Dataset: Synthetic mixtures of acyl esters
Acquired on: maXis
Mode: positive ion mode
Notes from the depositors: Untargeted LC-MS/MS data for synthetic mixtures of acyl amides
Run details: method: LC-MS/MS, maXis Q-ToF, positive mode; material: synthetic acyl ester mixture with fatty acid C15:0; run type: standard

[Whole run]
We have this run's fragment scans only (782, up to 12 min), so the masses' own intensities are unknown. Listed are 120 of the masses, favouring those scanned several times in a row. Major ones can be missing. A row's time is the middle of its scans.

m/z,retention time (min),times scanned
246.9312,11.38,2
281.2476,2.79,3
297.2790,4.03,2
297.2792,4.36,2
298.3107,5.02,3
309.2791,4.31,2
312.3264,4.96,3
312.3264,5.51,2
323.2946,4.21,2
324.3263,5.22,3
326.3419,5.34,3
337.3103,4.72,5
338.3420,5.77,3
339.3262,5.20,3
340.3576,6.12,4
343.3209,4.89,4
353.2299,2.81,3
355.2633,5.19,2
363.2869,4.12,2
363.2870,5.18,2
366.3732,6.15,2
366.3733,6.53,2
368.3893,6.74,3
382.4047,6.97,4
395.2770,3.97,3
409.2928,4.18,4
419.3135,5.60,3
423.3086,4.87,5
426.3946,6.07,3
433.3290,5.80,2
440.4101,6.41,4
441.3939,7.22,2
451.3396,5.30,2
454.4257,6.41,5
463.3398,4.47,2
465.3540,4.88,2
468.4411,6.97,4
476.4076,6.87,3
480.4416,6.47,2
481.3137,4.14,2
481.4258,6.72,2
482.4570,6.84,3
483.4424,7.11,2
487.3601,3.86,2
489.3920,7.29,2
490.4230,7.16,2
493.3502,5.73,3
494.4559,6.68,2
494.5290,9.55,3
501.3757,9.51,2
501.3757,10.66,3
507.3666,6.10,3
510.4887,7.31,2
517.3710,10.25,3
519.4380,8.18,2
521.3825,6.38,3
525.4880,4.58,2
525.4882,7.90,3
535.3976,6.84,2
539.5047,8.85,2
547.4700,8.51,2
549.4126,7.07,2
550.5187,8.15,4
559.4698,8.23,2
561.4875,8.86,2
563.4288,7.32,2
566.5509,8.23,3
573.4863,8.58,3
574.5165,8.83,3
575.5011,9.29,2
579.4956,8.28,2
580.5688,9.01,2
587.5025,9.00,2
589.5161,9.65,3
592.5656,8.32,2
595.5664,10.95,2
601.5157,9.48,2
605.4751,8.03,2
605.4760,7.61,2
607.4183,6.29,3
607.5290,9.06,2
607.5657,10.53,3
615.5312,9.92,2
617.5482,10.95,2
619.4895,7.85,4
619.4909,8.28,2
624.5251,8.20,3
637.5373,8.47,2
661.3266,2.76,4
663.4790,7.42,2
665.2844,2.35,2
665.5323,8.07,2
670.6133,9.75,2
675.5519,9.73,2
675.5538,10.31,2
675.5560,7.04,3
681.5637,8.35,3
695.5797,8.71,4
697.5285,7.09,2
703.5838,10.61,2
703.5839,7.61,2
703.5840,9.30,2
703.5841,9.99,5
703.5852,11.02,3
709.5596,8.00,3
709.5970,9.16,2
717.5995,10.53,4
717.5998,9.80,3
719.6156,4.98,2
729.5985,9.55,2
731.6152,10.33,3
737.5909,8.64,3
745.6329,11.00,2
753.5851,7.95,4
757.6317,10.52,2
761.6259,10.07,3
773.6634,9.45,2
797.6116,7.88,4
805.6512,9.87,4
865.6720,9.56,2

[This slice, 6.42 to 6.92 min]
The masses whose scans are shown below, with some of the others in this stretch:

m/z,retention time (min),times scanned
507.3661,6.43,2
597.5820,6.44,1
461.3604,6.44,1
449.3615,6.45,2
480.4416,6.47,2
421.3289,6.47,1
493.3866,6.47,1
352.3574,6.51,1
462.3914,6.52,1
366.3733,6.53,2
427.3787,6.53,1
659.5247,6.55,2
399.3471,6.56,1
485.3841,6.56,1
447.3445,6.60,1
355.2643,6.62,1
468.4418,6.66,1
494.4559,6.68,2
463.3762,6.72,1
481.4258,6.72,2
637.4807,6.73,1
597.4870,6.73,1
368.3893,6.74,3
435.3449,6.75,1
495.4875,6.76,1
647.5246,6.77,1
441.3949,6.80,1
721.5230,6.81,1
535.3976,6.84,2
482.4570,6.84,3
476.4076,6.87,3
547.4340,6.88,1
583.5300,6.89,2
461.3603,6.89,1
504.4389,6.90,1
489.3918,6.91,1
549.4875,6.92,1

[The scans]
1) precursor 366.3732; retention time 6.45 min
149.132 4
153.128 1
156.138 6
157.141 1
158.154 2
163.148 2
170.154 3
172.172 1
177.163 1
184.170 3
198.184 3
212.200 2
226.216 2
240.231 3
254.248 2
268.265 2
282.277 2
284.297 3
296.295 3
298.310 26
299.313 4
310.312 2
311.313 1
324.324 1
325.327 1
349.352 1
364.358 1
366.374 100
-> Ion C24H48NO+, likely [M+H]+ of C24H47NO; structure open. Likely class: Fatty Acyls.
Assigned peaks:
149.132 C11H17+
156.138 C9H18NO+
158.154 C9H20NO+
163.148 C12H19+
170.154 C10H20NO+
184.170 C11H22NO+
198.184 C12H24NO+
212.200 C13H26NO+
226.216 C14H28NO+
240.231 C15H30NO+
254.248 C16H32NO+
296.295 C19H38NO+
298.310 C19H40NO+
310.312 C20H40NO+
366.374 precursor

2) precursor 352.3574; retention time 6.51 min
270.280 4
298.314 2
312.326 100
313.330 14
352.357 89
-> Composition C23H46NO+; not identified further.
Assigned peaks:
312.326 C20H42NO+
352.357 precursor

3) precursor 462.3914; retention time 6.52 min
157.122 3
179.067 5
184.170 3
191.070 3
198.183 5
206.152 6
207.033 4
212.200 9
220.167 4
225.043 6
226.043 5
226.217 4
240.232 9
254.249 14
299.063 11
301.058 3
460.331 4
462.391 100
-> Composition C27H53NNaO3+; not identified further. This ion alone may not settle the call.

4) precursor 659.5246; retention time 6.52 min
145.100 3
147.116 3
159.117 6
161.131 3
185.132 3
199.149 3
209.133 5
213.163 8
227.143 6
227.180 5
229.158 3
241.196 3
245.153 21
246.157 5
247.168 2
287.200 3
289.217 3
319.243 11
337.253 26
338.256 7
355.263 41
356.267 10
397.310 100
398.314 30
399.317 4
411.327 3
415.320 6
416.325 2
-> Ion C41H71O6+, likely [M+H]+ of C41H70O6; structure open. Likely class: Steroids and steroid derivatives.
Possible structures for C41H70O6 [M+H]+ (probability):
CCCCC=CCCCCCCCC(=O)OC1CCC2(C)C(C1)CC(O)C1C2CC(O)C2(C)C(C(C)CCC(=O)OC(C)C)CCC12 (in silico) 0.13
CCCCCCC=CCCCCCCCCC(=O)OC1CCC2(C)C(C1)CC(O)C1C2CC(O)C2(C)C(C(C)CCC(=O)O)CCC12 0.09
something else 0.78
Assigned peaks:
159.117 C12H15+
209.133 C16H17+
213.163 C16H21+
227.143 C16H19O+
227.180 C17H23+
245.153 C16H21O2+
319.243 C24H31+
337.253 C24H33O+
355.263 C24H35O2+
397.310 C27H41O2+
415.320 C27H43O3+

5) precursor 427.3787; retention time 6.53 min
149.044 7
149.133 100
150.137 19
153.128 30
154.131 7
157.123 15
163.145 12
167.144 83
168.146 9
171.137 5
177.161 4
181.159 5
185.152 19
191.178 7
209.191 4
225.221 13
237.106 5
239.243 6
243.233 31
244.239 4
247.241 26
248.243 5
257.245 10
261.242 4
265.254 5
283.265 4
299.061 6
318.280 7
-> [M+H]+ of C26H50O4; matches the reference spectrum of CCCCCCCCCCCCCCC(=O)OC(CCCCCCCC)CC(=O)O. Chain isomers are possible.
Assigned peaks:
149.133 C11H17+
153.128 C10H17O+
157.123 C9H17O2+
167.144 C11H19O+
171.137 C10H19O2+
181.159 C12H21O+
225.221 C15H29O+
243.233 C15H31O2+
261.242 C15H33O3+
265.254 C18H33O+

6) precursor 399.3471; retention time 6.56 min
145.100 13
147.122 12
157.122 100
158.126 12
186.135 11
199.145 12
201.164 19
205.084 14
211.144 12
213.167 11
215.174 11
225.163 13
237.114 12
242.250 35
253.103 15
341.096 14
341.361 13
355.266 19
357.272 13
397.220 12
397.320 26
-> Ion C24H47O4+, likely [M+H]+ of C24H46O4; structure open.

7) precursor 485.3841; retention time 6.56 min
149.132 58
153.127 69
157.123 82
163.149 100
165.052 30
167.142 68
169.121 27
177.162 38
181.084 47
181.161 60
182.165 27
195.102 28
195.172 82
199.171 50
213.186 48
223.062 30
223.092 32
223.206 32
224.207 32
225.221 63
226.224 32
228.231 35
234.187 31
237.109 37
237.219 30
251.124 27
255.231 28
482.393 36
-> Composition C28H53O6+; not identified further.

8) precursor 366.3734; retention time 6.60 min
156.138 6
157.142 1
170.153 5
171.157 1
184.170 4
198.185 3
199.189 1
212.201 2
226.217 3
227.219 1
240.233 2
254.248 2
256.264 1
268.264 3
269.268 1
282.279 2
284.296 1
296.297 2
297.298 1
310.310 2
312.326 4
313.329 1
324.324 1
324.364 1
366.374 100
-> Composition C24H48NO+; not identified further. Likely class: Fatty Acyls.
Assigned peaks:
156.138 C9H18NO+
170.153 C10H20NO+
184.170 C11H22NO+
198.185 C12H24NO+
212.201 C13H26NO+
226.217 C14H28NO+
240.233 C15H30NO+
254.248 C16H32NO+
256.264 C16H34NO+
268.264 C17H34NO+
282.279 C18H36NO+
284.296 C18H38NO+
310.310 C20H40NO+
312.326 C20H42NO+
324.324 C21H42NO+
366.374 precursor

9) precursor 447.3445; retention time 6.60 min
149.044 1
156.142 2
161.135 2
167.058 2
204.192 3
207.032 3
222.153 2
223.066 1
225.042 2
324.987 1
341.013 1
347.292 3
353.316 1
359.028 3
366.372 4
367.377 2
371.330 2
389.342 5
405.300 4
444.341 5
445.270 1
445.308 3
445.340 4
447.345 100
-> Reads as siloxane background ion. A better scan would help confirm this.

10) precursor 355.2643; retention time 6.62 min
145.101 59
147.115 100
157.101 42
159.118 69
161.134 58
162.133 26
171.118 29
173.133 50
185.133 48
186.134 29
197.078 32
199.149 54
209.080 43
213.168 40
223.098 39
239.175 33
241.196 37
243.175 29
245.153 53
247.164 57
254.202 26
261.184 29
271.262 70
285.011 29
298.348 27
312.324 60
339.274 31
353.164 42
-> Best ion formula, uncertain: C24H35O2+. Possibly formed in the source.

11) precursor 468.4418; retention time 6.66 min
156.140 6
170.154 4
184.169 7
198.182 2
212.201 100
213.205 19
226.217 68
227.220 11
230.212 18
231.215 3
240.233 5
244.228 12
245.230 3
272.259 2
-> Composition C29H58NO3+; not identified further. Likely class: Fatty Acyls.
Assigned peaks:
184.169 C11H22NO+
212.201 C13H26NO+
226.217 C14H28NO+
230.212 C13H28NO2+
240.233 C15H30NO+
244.228 C14H30NO2+

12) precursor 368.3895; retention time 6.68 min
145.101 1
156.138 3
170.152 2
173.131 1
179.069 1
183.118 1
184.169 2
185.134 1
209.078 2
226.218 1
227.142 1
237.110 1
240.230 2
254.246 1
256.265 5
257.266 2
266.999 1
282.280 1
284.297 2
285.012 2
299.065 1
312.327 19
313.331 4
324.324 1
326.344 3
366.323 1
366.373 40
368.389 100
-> Best ion formula, uncertain: C24H50NO+.

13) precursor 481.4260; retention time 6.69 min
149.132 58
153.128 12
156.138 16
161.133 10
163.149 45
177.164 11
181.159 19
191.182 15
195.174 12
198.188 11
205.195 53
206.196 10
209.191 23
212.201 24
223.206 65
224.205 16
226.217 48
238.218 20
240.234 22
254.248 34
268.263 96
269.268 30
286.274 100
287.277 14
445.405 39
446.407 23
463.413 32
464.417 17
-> Neutral losses: 2 H2O to 445.405. Fragments with one fitting formula: 163.149 C12H19+, 149.132 C11H17+.

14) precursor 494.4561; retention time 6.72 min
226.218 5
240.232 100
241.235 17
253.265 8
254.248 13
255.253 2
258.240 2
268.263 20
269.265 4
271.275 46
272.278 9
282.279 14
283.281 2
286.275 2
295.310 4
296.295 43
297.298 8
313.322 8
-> Ion C31H60NO3+, likely [M+H]+ of C31H59NO3; structure open. A better scan would help confirm this.
Assigned peaks:
240.232 C15H30NO+
254.248 C16H32NO+
268.263 C17H34NO+
282.279 C18H36NO+
296.295 C19H38NO+

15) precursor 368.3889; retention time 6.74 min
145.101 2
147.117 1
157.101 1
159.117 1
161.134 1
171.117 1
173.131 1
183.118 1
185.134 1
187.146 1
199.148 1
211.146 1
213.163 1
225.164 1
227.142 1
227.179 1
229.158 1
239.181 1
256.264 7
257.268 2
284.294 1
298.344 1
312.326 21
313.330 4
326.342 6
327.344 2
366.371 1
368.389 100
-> Composition C24H50NO+; not identified further.
Assigned peaks:
256.264 C16H34NO+
312.326 C20H42NO+
326.342 C21H44NO+
368.389 precursor

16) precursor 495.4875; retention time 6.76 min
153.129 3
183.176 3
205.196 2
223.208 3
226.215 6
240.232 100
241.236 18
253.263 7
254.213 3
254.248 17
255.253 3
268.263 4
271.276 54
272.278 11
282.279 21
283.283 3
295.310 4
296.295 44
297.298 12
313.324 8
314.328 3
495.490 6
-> Candidate ion formulas, none certain: C31H63N2O2+ 0.47.

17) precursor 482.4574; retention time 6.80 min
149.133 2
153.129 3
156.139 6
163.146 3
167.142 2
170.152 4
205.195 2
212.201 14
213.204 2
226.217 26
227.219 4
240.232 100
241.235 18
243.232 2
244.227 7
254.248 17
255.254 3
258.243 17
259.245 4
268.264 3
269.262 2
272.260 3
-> Composition C30H60NO3+; not identified further. Likely class: Fatty Acyls.
Assigned peaks:
212.201 C13H26NO+
226.217 C14H28NO+
240.232 C15H30NO+
244.227 C14H30NO2+
254.248 C16H32NO+
258.243 C15H32NO2+

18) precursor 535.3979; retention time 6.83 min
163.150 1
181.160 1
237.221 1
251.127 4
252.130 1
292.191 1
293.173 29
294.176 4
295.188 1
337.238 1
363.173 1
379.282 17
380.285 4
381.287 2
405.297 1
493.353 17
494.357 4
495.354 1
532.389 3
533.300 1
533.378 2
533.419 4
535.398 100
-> Best ion formula, uncertain: C30H56NaO6+.
Assigned peaks:
251.127 C14H19O4+
379.282 C21H40NaO4+
535.398 precursor

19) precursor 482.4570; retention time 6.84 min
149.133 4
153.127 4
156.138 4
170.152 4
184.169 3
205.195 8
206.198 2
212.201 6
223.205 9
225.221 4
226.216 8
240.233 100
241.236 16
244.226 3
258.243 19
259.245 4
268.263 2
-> Composition C30H60NO3+; not identified further. Likely class: Fatty Acyls.
Assigned peaks:
156.138 C9H18NO+
205.195 C15H25+
212.201 C13H26NO+
223.205 C15H27O+
226.216 C14H28NO+
240.233 C15H30NO+
258.243 C15H32NO2+

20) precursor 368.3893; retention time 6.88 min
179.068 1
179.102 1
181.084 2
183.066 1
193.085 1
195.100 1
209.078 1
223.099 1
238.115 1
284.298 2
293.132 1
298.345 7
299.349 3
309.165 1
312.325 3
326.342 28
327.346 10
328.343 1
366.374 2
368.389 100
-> Best ion formula, uncertain: C24H50NO+. A better scan would help confirm this.
Assigned peaks:
312.325 C20H42NO+
326.342 C21H44NO+
368.389 precursor

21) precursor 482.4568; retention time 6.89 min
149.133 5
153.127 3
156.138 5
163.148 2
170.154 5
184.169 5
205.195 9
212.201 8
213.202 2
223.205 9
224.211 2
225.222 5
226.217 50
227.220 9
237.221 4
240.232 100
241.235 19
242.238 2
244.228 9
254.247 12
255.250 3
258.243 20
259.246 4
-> Composition C30H60NO3+; not identified further. Likely class: Fatty Acyls.
Assigned peaks:
156.138 C9H18NO+
170.154 C10H20NO+
184.169 C11H22NO+
205.195 C15H25+
212.201 C13H26NO+
223.205 C15H27O+
226.217 C14H28NO+
240.232 C15H30NO+
244.228 C14H30NO2+
254.247 C16H32NO+
258.243 C15H32NO2+

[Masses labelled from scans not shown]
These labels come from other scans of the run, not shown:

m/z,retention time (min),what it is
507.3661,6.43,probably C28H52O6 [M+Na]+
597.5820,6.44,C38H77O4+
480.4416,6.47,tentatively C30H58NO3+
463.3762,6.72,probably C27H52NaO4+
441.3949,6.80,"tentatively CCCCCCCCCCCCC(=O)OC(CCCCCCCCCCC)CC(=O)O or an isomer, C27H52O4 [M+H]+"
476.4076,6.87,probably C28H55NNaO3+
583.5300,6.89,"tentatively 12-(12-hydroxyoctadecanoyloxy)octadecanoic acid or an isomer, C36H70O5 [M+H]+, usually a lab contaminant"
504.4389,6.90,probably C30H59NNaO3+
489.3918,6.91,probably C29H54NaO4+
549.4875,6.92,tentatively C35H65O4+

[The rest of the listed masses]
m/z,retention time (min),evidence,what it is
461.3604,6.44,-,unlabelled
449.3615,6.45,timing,probably [M+Na]+ of the molecule that gives 427.3787 (putatively CCCCCCCCCCCCCCC(=O)OC(CCCCCCCC)CC(=O)O or an isomer)
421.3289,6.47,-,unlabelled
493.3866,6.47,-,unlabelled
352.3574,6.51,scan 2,C23H46NO+
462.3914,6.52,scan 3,probably C27H53NNaO3+
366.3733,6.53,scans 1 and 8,probably C24H47NO [M+H]+
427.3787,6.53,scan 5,"putatively CCCCCCCCCCCCCCC(=O)OC(CCCCCCCC)CC(=O)O or an isomer, C26H50O4 [M+H]+"
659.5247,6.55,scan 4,probably C41H70O6 [M+H]+
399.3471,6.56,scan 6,probably C24H46O4 [M+H]+
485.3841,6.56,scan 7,probably C28H53O6+
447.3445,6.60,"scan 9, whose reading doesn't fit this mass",unlabelled
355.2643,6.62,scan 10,tentatively C24H35O2+
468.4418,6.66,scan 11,C29H58NO3+
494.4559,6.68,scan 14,probably C31H59NO3 [M+H]+
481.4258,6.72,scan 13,unlabelled
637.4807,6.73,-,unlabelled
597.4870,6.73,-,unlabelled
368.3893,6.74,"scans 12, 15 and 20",tentatively C24H50NO+
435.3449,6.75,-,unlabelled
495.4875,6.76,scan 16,unlabelled
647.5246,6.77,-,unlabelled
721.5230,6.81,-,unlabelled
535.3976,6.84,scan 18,tentatively C30H56NaO6+
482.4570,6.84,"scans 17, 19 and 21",C30H60NO3+
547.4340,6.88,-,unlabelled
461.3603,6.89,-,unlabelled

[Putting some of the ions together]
- At 6.53 min, 2 masses probably come from one molecule, putatively CCCCCCCCCCCCCCC(=O)OC(CCCCCCCC)CC(=O)O or an isomer (C26H50O4): 427.3787 [M+H]+ and 449.3615 [M+Na]+.